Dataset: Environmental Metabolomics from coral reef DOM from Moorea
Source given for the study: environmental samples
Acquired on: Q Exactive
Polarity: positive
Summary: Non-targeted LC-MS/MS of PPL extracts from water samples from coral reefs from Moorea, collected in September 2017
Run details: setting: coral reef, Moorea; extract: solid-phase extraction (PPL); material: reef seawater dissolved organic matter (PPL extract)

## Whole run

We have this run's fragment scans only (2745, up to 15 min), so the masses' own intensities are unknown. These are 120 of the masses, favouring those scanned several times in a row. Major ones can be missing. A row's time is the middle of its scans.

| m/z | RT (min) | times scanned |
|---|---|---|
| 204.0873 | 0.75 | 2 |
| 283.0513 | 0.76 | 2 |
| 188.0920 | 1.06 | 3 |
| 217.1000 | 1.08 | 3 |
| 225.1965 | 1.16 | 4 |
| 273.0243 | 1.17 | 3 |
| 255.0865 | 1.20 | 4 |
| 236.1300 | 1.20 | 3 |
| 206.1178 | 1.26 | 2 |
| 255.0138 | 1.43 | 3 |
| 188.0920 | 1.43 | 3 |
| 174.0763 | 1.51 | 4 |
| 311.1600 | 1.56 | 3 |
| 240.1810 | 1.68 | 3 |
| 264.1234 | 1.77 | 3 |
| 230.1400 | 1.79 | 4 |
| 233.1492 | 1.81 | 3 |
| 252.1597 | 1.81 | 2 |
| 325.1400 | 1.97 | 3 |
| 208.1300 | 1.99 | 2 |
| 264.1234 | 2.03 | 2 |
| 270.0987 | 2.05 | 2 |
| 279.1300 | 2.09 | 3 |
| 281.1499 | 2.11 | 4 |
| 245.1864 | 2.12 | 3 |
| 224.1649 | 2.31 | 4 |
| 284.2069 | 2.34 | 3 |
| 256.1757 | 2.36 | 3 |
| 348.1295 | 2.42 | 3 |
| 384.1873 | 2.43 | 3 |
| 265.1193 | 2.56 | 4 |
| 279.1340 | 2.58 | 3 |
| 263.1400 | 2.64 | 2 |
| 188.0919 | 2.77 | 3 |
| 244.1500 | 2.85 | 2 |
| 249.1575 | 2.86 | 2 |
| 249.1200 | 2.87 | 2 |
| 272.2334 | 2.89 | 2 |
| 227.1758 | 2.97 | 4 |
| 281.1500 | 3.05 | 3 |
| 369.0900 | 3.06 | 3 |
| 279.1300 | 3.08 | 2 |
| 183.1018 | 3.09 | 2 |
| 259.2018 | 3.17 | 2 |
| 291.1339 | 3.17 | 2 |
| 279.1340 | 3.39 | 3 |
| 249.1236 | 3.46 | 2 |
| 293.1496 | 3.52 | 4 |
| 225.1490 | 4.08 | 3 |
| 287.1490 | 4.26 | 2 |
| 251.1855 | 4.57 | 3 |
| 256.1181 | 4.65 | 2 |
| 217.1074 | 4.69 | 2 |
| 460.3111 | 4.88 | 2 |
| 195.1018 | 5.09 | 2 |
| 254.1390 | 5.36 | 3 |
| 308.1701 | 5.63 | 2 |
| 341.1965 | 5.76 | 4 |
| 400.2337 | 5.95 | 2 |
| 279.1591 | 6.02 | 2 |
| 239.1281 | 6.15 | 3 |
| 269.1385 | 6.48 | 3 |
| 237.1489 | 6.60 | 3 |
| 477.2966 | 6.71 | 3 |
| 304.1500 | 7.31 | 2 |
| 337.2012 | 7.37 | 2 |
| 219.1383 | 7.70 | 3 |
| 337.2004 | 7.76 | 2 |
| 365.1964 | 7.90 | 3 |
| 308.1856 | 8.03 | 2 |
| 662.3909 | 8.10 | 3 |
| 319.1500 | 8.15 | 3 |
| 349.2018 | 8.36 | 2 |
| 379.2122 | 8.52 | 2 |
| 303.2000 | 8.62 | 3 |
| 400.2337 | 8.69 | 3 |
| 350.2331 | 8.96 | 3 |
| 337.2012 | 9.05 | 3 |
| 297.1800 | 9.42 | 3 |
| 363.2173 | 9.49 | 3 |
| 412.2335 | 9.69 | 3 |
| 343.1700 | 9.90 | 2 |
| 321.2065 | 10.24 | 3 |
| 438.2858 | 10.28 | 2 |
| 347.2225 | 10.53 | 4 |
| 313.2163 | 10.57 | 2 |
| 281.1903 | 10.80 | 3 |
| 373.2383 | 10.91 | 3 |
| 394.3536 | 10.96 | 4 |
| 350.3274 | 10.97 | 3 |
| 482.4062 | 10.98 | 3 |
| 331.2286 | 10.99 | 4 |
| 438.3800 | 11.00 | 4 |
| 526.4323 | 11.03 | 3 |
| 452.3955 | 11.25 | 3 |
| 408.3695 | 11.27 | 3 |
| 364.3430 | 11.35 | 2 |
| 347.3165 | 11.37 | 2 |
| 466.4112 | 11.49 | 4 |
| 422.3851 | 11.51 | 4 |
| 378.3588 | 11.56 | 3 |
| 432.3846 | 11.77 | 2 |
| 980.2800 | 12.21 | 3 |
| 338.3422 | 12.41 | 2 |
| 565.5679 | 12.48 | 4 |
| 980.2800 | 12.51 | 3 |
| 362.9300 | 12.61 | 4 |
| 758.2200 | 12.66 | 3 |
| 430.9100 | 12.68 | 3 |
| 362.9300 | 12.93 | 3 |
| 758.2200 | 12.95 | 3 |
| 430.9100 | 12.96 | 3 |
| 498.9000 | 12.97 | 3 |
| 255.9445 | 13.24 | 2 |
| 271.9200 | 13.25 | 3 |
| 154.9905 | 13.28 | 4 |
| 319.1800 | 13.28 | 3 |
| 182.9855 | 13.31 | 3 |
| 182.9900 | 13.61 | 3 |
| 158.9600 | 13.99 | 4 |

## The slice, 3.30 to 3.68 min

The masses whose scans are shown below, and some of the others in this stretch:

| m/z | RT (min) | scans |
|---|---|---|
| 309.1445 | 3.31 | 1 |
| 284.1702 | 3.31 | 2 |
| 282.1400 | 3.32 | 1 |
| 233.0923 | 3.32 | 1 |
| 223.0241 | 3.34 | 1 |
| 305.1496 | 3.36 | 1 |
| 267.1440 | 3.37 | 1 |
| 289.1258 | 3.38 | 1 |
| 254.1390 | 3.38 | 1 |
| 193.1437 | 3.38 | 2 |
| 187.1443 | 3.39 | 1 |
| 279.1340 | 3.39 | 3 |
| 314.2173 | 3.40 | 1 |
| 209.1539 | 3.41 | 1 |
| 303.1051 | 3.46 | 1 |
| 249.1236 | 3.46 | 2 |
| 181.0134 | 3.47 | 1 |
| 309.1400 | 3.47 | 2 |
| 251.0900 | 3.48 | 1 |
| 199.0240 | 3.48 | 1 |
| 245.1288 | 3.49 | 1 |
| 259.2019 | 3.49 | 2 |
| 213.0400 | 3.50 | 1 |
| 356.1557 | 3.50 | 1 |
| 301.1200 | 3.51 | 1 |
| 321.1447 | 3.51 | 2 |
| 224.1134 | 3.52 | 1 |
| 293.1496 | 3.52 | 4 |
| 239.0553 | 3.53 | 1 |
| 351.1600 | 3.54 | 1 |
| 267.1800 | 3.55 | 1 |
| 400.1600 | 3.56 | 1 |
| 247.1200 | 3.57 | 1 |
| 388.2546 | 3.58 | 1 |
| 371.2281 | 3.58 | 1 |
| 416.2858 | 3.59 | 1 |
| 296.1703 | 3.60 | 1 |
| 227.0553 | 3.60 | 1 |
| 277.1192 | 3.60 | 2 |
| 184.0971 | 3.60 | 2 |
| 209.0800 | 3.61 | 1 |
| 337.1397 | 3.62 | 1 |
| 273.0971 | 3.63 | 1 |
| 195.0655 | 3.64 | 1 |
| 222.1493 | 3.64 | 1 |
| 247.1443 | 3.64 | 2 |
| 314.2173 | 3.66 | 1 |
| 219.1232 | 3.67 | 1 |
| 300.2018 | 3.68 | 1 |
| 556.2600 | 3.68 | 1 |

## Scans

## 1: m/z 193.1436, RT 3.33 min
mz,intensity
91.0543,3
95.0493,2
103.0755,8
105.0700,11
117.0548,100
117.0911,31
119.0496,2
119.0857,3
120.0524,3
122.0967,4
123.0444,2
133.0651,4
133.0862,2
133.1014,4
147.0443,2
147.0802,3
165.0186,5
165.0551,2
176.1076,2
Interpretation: Best ion formula, uncertain: C9H21O4+. Much of the strong signal is not assigned to this ion.

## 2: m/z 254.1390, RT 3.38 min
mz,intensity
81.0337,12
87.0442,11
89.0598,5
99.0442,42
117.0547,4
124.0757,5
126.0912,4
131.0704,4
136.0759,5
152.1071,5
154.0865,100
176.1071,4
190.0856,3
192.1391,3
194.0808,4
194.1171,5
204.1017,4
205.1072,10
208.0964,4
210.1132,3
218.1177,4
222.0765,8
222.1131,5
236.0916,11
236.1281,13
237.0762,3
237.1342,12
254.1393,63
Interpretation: Ion formula C13H20NO4+; adduct and structure open. (p = 0.97).
Peak assignments: m/z 254.1393 precursor; m/z 236.1281 C13H18NO3+ loss of H2O; m/z 222.1131 C12H16NO3+ loss of CH4O; m/z 204.1017 C12H14NO2+; m/z 194.1171 C11H16NO2+ loss of C2H4O2; m/z 194.0808 C10H12NO3+ loss of C3H8O; m/z 154.0865 C8H12NO2+; m/z 152.1071 C9H14NO+; m/z 136.0759 C8H10NO+; m/z 126.0912 C7H12NO+; m/z 124.0757 C7H10NO+; m/z 117.0547 C5H9O3+; m/z 99.0442 C5H7O2+; m/z 89.0598 C4H9O2+; m/z 87.0442 C4H7O2+; m/z 81.0337 C5H5O+

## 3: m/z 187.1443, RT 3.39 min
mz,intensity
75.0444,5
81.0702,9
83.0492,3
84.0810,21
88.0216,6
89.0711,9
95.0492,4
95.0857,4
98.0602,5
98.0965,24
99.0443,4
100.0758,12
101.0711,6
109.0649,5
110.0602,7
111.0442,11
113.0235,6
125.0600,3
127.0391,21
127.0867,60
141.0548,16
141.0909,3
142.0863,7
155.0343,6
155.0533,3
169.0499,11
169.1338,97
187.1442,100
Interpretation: Ion formula C9H19N2O2+; adduct and structure open. (p = 0.99).
Peak assignments: m/z 187.1442 precursor; m/z 169.1338 C9H17N2O+ loss of H2O; m/z 142.0863 C7H12NO2+ loss of C2H7N; m/z 127.0867 C6H11N2O+ loss of C3H8O; m/z 110.0602 C6H8NO+; m/z 109.0649 C7H9O+; m/z 101.0711 C4H9N2O+ loss of C5H10O; m/z 100.0758 C5H10NO+ loss of C4H9NO; m/z 99.0443 C5H7O2+ loss of C4H12N2; m/z 98.0965 C6H12N+ loss of C3H7NO2; m/z 98.0602 C5H8NO+ loss of C4H11NO; m/z 95.0492 C6H7O+; m/z 89.0711 C3H9N2O+ loss of C6H10O; m/z 84.0810 C5H10N+; m/z 81.0702 C6H9+; m/z 75.0444 C3H7O2+

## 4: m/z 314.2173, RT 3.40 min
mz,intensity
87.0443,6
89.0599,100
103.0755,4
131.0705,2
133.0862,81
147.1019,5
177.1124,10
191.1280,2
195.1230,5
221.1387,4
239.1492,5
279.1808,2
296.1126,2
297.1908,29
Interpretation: Ion C13H32NO7+, likely [M+NH4]+ of C13H28O7; structure open. (p = 0.99).
Peak assignments: m/z 297.1908 C13H29O7+ loss of NH3; m/z 239.1492 C10H23O6+ loss of C3H9NO; m/z 195.1230 C8H19O5+; m/z 147.1019 C7H15O3+; m/z 133.0862 C6H13O3+; m/z 103.0755 C5H11O2+; m/z 89.0599 C4H9O2+; m/z 87.0443 C4H7O2+

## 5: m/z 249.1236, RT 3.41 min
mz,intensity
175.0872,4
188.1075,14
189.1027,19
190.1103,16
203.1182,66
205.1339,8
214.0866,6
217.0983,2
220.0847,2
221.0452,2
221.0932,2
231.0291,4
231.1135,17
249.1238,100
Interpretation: Ion formula C13H17N2O3+; adduct and structure open. (p = 0.99).
Peak assignments: m/z 249.1238 precursor; m/z 231.1135 C13H15N2O2+ loss of H2O; m/z 214.0866 C13H12NO2+ loss of H2O + NH3; m/z 205.1339 C12H17N2O+ loss of CO2; m/z 203.1182 C12H15N2O+ loss of CH2O2; m/z 190.1103 C11H14N2O+•; m/z 189.1027 C11H13N2O+ loss of C2H4O2; m/z 188.1075 C12H14NO+ loss of CH3NO2; m/z 175.0872 C10H11N2O+ loss of C3H6O2

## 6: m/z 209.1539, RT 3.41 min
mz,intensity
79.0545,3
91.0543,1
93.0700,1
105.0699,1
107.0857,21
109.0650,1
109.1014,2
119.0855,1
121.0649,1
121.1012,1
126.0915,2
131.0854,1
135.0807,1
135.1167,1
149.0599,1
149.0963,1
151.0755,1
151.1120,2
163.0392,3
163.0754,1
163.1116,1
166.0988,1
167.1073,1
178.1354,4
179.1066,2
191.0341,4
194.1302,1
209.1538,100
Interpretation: Ion formula C13H21O2+; adduct and structure open. (p = 0.95).
Peak assignments: m/z 209.1538 precursor; m/z 179.1066 C11H15O2+ loss of C2H6; m/z 178.1354 C12H18O+•; m/z 167.1073 C10H15O2+ loss of C3H6; m/z 163.1116 C11H15O+ loss of C2H6O; m/z 151.1120 C10H15O+ loss of C3H6O; m/z 149.0963 C10H13O+ loss of C3H8O; m/z 135.1167 C10H15+ loss of C3H6O2; m/z 135.0807 C9H11O+ loss of C4H10O; m/z 121.1012 C9H13+ loss of C4H8O2; m/z 121.0649 C8H9O+ loss of C5H12O; m/z 109.1014 C8H13+; m/z 107.0857 C8H11+; m/z 105.0699 C8H9+; m/z 93.0700 C7H9+; m/z 91.0543 C7H7+; m/z 79.0545 C6H7+

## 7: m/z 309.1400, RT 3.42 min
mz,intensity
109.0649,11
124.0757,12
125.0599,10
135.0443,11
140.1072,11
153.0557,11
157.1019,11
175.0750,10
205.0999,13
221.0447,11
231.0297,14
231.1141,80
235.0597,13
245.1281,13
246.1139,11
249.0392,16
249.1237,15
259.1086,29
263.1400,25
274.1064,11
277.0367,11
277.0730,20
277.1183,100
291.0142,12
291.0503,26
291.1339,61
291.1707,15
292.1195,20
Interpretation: Low-mass fragments fit 140.1072 C8H14NO+, 109.0649 C7H9O+.

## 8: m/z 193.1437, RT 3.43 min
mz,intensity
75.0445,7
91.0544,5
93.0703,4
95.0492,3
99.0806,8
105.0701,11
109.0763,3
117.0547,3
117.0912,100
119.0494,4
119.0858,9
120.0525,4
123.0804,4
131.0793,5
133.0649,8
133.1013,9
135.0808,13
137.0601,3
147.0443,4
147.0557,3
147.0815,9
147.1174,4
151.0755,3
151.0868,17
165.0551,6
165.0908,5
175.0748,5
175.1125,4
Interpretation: Ion C9H21O4+, likely [M+H]+ of C9H20O4; structure open. (p = 0.95).
Peak assignments: m/z 123.0804 C8H11O+; m/z 117.0912 C6H13O2+ loss of C3H8O2; m/z 105.0701 C8H9+; m/z 99.0806 C6H11O+; m/z 91.0544 C7H7+; m/z 75.0445 C3H7O2+

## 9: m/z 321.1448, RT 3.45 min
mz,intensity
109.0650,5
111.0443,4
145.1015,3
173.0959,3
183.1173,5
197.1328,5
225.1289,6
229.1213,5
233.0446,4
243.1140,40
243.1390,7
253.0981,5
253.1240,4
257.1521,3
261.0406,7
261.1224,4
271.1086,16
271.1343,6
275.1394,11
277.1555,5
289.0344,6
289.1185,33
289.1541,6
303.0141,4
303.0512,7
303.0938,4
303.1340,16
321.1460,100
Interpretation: Best ion formula, uncertain: C16H21N2O5+. (p = 0.80).
Peak assignments: m/z 321.1460 precursor; m/z 303.1340 C16H19N2O4+ loss of H2O; m/z 289.1185 C15H17N2O4+ loss of CH4O; m/z 277.1555 C15H21N2O3+ loss of CO2; m/z 275.1394 C15H19N2O3+ loss of CH2O2; m/z 271.1086 C15H15N2O3+; m/z 253.0981 C15H13N2O2+; m/z 243.1140 C14H15N2O2+ loss of C2H6O3; m/z 233.0446 C12H9O5+ loss of C4H12N2; m/z 197.1328 C15H17+; m/z 183.1173 C14H15+; m/z 173.0959 C12H13O+; m/z 111.0443 C6H7O2+; m/z 109.0650 C7H9O+

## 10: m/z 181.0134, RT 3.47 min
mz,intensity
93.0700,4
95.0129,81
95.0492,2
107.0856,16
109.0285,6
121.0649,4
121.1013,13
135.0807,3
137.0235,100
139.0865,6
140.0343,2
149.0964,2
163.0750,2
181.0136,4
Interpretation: Ion formula C8H5O5+; adduct and structure open. Another ion of the same compound would help confirm this. (p = 0.93).
Peak assignments: m/z 181.0136 precursor; m/z 137.0235 C7H5O3+ loss of CO2; m/z 109.0285 C6H5O2+ loss of C2O3; m/z 95.0129 C5H3O2+ loss of C3H2O3

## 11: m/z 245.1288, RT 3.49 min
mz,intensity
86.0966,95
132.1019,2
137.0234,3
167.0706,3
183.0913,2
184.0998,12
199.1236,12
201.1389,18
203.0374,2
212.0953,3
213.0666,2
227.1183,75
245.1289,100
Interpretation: Ion formula C14H17N2O2+; adduct and structure open. (p = 1.00).
Peak assignments: m/z 245.1289 precursor; m/z 227.1183 C14H15N2O+ loss of H2O; m/z 201.1389 C13H17N2+ loss of CO2; m/z 199.1236 C13H15N2+ loss of CH2O2; m/z 184.0998 C12H12N2+•; m/z 86.0966 C5H12N+

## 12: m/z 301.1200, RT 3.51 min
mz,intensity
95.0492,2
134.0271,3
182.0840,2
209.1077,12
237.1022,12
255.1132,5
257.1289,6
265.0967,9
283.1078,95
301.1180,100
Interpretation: Ion C16H17N2O4+, likely [M+H]+ of C16H16N2O4; structure open. (p = 0.86).
Candidates for C16H16N2O4 [M+H]+, with the chance of each: O=C(O)CCc1ccnc(-c2cc(CCC(=O)O)ccn2)c1, p=0.06; Nc1ccc(-c2ccc(N)c(CC(=O)O)c2)cc1CC(=O)O, p=0.04; not listed, p=0.90
Peak assignments: m/z 301.1180 precursor; m/z 283.1078 C16H15N2O3+ loss of H2O; m/z 265.0967 C16H13N2O2+ loss of 2 H2O; m/z 257.1289 C15H17N2O2+ loss of CO2; m/z 255.1132 C15H15N2O2+ loss of CH2O2; m/z 237.1022 C15H13N2O+ loss of CH2O2 + H2O; m/z 209.1077 C14H13N2+ loss of C2H4O4

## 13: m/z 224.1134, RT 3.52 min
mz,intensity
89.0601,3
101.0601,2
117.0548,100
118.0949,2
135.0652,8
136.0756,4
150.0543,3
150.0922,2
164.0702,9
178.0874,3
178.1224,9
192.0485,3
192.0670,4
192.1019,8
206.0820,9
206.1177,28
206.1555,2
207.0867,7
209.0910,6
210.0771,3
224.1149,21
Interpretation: Ion C8H18NO6+, likely [M+NH4]+ of C8H14O6; structure open. (p = 0.97).
Candidates for C8H14O6 [M+NH4]+, with the chance of each: 2-(2-hydroxypropanoyloxy)ethyl 2-hydroxypropanoate, CC(O)C(=O)OCCOC(=O)C(C)O, p=0.18; not listed, p=0.82
Peak assignments: m/z 224.1149 precursor; m/z 207.0867 C8H15O6+ loss of NH3; m/z 135.0652 C5H11O4+ loss of C3H7NO2; m/z 117.0548 C5H9O3+

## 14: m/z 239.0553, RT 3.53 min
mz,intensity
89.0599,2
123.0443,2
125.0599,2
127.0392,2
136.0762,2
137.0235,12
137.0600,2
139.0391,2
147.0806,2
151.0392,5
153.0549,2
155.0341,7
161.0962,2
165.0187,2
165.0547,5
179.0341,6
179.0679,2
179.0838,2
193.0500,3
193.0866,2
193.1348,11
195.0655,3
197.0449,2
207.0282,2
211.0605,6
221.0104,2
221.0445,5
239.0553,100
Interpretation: Ion formula C11H11O6+; adduct and structure open. (p = 1.00).
Peak assignments: m/z 239.0553 precursor; m/z 221.0445 C11H9O5+ loss of H2O; m/z 211.0605 C10H11O5+ loss of CO; m/z 207.0282 C10H7O5+ loss of CH4O; m/z 197.0449 C9H9O5+ loss of C2H2O; m/z 195.0655 C10H11O4+ loss of CO2; m/z 193.0500 C10H9O4+ loss of CH2O2; m/z 179.0341 C9H7O4+ loss of C2H4O2; m/z 165.0547 C9H9O3+ loss of C2H2O3; m/z 165.0187 C8H5O4+ loss of C3H6O2; m/z 155.0341 C7H7O4+ loss of C4H4O2; m/z 153.0549 C8H9O3+ loss of C3H2O3; m/z 151.0392 C8H7O3+ loss of C3H4O3; m/z 139.0391 C7H7O3+; m/z 137.0600 C8H9O2+; m/z 137.0235 C7H5O3+; m/z 127.0392 C6H7O3+; m/z 125.0599 C7H9O2+; m/z 123.0443 C7H7O2+

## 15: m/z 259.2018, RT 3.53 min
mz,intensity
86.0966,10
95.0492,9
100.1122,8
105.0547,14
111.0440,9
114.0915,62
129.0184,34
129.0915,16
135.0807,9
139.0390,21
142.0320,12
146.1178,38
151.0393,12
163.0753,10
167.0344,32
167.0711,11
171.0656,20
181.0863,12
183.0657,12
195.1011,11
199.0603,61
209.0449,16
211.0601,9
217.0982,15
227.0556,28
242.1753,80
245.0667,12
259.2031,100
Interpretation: Ion C13H27N2O3+, likely [M+H]+ of C13H26N2O3; structure open.

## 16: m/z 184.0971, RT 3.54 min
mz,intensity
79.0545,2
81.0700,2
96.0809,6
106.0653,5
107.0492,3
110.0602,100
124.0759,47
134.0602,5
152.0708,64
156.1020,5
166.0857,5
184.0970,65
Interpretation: Ion C9H14NO3+, likely [M+H]+ of C9H13NO3; structure open. (p = 0.82).
Peak assignments: m/z 184.0970 precursor; m/z 166.0857 C9H12NO2+ loss of H2O; m/z 156.1020 C8H14NO2+ loss of CO; m/z 152.0708 C8H10NO2+ loss of CH4O; m/z 134.0602 C8H8NO+; m/z 124.0759 C7H10NO+ loss of C2H4O2; m/z 110.0602 C6H8NO+ loss of C3H6O2; m/z 106.0653 C7H8N+ loss of C2H6O3; m/z 96.0809 C6H10N+ loss of C3H4O3

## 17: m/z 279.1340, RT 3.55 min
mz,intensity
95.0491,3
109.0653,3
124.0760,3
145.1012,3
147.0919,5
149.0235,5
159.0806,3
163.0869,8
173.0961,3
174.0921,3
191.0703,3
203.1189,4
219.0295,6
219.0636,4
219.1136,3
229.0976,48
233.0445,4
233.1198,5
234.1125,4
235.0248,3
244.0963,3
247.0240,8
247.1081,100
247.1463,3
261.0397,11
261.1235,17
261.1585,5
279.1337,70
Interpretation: Ion formula C14H19N2O4+; adduct and structure open. This scan alone may not settle the call. (p = 0.94).
Peak assignments: m/z 279.1337 precursor; m/z 261.1235 C14H17N2O3+ loss of H2O; m/z 247.1081 C13H15N2O3+ loss of CH4O; m/z 229.0976 C13H13N2O2+; m/z 163.0869 C9H11N2O+; m/z 149.0235 C8H5O3+; m/z 147.0919 C9H11N2+

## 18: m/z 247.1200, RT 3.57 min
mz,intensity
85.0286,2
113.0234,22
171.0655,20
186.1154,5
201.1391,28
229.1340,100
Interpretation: No annotation.

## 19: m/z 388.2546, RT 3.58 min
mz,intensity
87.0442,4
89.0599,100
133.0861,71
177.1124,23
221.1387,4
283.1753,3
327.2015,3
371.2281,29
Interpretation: Octaethylene glycol, OCCOCCOCCOCCOCCOCCOCCOCCO; C16H34O9, [M+NH4]+. No standard was run. (p = 0.91). Likely class: Organooxygen compounds.
Candidates for C16H34O9 [M+NH4]+, with the chance of each: Octaethylene glycol, OCCOCCOCCOCCOCCOCCOCCOCCO, p=0.91; not listed, p=0.09
Peak assignments: m/z 371.2281 C16H35O9+ loss of NH3; m/z 177.1124 C8H17O4+; m/z 133.0861 C6H13O3+; m/z 89.0599 C4H9O2+

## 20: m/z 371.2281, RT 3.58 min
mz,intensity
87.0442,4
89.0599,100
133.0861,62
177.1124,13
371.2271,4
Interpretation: Appears at about the same time as scan 19, and the two masses fit one molecule, C16H34O9, as [M+NH4]+ there and [M+H]+ here. That would make the ion C16H35O9+.
Peak assignments: m/z 371.2271 precursor; m/z 177.1124 C8H17O4+; m/z 133.0861 C6H13O3+; m/z 89.0599 C4H9O2+

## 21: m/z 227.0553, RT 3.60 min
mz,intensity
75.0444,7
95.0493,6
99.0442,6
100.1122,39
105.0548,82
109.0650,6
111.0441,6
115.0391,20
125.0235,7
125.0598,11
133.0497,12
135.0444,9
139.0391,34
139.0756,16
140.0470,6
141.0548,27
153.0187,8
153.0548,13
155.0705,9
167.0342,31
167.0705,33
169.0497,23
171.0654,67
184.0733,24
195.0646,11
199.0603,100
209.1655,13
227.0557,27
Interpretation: Ion formula C10H11O6+; adduct and structure open. (p = 0.99).
Peak assignments: m/z 227.0557 precursor; m/z 199.0603 C9H11O5+ loss of CO; m/z 171.0654 C8H11O4+ loss of C2O2; m/z 169.0497 C8H9O4+ loss of C2H2O2; m/z 167.0342 C8H7O4+ loss of C2H4O2; m/z 155.0705 C8H11O3+ loss of C2O3; m/z 153.0548 C8H9O3+ loss of C2H2O3; m/z 153.0187 C7H5O4+ loss of C3H6O2; m/z 141.0548 C7H9O3+ loss of C3H2O3; m/z 139.0756 C8H11O2+ loss of C2O4; m/z 139.0391 C7H7O3+ loss of C3H4O3; m/z 135.0444 C8H7O2+ loss of C2H4O4; m/z 125.0598 C7H9O2+; m/z 125.0235 C6H5O3+; m/z 115.0391 C5H7O3+; m/z 111.0441 C6H7O2+; m/z 109.0650 C7H9O+; m/z 99.0442 C5H7O2+; m/z 95.0493 C6H7O+; m/z 75.0444 C3H7O2+

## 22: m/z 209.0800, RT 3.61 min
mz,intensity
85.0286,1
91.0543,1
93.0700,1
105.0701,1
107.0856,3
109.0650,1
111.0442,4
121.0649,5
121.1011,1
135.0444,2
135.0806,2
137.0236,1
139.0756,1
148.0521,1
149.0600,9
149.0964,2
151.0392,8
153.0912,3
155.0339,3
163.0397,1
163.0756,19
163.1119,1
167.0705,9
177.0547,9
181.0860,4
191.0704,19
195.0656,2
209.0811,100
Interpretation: Losses from the precursor: H2O to 191.0704, CH4O to 177.0547, C2H2O to 167.0705, CH2O2 to 163.0756. Low-mass fragments fit 167.0705 C9H11O3+, 155.0339 C7H7O4+, 153.0912 C9H13O2+, 149.0964 C10H13O+, 139.0756 C8H11O2+, 135.0806 C9H11O+, 121.1011 C9H13+, 121.0649 C8H9O+, 111.0442 C6H7O2+, 109.0650 C7H9O+, 107.0856 C8H11+, 105.0701 C8H9+, 93.0700 C7H9+, 91.0543 C7H7+, 85.0286 C4H5O2+.

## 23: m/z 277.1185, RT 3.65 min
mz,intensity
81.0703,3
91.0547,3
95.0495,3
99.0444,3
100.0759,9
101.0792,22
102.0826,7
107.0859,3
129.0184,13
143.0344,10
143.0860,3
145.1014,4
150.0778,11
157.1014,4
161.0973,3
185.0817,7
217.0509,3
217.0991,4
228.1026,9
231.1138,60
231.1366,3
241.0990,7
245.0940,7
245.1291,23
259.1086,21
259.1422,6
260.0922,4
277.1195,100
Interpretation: Ion C14H17N2O4+, likely [M+H]+ of C14H16N2O4; structure open. (p = 0.79).
Peak assignments: m/z 277.1195 precursor; m/z 260.0922 C14H14NO4+ loss of NH3; m/z 259.1086 C14H15N2O3+ loss of H2O; m/z 231.1138 C13H15N2O2+ loss of CH2O2; m/z 185.0817 C9H13O4+ loss of C5H4N2; m/z 161.0973 C11H13O+; m/z 157.1014 C12H13+; m/z 143.0860 C11H11+; m/z 143.0344 C6H7O4+; m/z 129.0184 C5H5O4+; m/z 107.0859 C8H11+; m/z 100.0759 C5H10NO+; m/z 99.0444 C5H7O2+; m/z 95.0495 C6H7O+; m/z 91.0547 C7H7+; m/z 81.0703 C6H9+

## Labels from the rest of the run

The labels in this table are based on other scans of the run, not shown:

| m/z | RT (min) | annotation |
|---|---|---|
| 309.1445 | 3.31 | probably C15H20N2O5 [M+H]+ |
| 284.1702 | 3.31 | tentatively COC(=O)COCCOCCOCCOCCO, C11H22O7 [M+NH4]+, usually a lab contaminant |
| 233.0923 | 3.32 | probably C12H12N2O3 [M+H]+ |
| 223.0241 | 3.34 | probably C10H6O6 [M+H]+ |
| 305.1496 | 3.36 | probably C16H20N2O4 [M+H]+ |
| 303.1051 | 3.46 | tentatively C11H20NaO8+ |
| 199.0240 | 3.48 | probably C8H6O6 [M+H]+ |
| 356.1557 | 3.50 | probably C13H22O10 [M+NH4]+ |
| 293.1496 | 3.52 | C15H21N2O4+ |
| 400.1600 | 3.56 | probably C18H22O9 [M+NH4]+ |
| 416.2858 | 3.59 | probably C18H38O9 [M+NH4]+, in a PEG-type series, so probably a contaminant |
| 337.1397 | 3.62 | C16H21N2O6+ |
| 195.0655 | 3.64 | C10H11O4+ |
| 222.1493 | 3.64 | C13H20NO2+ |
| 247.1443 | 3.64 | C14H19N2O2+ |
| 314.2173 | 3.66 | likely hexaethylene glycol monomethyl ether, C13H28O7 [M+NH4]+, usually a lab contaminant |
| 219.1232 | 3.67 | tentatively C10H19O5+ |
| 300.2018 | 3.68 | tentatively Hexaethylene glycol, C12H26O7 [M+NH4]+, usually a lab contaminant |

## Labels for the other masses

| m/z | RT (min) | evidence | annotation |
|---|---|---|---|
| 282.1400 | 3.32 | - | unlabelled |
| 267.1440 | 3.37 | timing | probably [M+H]+ of the molecule that gives 284.1702 (tentatively COC(=O)COCCOCCOCCOCCO), usually a lab contaminant |
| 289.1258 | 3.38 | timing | probably [M+Na]+ of the molecule that gives 284.1702 (tentatively COC(=O)COCCOCCOCCOCCO), usually a lab contaminant |
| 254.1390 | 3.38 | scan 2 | C13H20NO4+ |
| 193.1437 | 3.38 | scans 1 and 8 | probably C9H20O4 [M+H]+ |
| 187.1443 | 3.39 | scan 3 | C9H19N2O2+ |
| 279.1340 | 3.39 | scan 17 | probably C14H19N2O4+ |
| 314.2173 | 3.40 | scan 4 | probably C13H28O7 [M+NH4]+, in a PEG-type series, so probably a contaminant |
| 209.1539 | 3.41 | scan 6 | C13H21O2+ |
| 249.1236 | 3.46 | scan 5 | C13H17N2O3+ |
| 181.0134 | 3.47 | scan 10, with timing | probably [M+H-H2O]+ of the molecule that gives 199.0240 (C8H6O6) |
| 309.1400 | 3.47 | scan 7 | unlabelled |
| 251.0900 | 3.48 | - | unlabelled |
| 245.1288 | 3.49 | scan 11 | C14H17N2O2+ |
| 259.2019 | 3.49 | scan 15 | probably C13H26N2O3 [M+H]+ |
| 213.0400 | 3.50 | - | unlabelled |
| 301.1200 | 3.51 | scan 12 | probably C16H16N2O4 [M+H]+ |
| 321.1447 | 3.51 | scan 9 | tentatively C16H21N2O5+ |
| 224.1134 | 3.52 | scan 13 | probably C8H14O6 [M+NH4]+ |
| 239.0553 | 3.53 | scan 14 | C11H11O6+ |
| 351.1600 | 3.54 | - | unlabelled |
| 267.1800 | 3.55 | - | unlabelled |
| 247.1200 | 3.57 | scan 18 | unlabelled |
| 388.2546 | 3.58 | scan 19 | Octaethylene glycol, C16H34O9 [M+NH4]+, usually a lab contaminant |
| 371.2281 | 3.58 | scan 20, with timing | probably [M+H]+ of the molecule that gives 388.2546 (Octaethylene glycol), usually a lab contaminant |
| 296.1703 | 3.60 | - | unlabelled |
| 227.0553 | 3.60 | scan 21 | C10H11O6+ |
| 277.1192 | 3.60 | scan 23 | probably C14H16N2O4 [M+H]+ |
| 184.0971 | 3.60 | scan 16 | probably C9H13NO3 [M+H]+ |
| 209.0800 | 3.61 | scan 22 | unlabelled |
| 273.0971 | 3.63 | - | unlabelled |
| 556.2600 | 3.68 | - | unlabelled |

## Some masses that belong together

- At 3.31 min, 3 masses probably come from one molecule, tentatively COC(=O)COCCOCCOCCOCCO (C11H22O7), usually a lab contaminant: 284.1702 [M+NH4]+, 267.1440 [M+H]+ and 289.1258 [M+Na]+.
- At 3.48 min, 2 masses probably come from one molecule, C8H6O6: 199.0240 [M+H]+ and 181.0134 [M+H-H2O]+.
- At 3.58 min, 2 masses probably come from one molecule, Octaethylene glycol (C16H34O9), usually a lab contaminant: 388.2546 [M+NH4]+ and 371.2281 [M+H]+.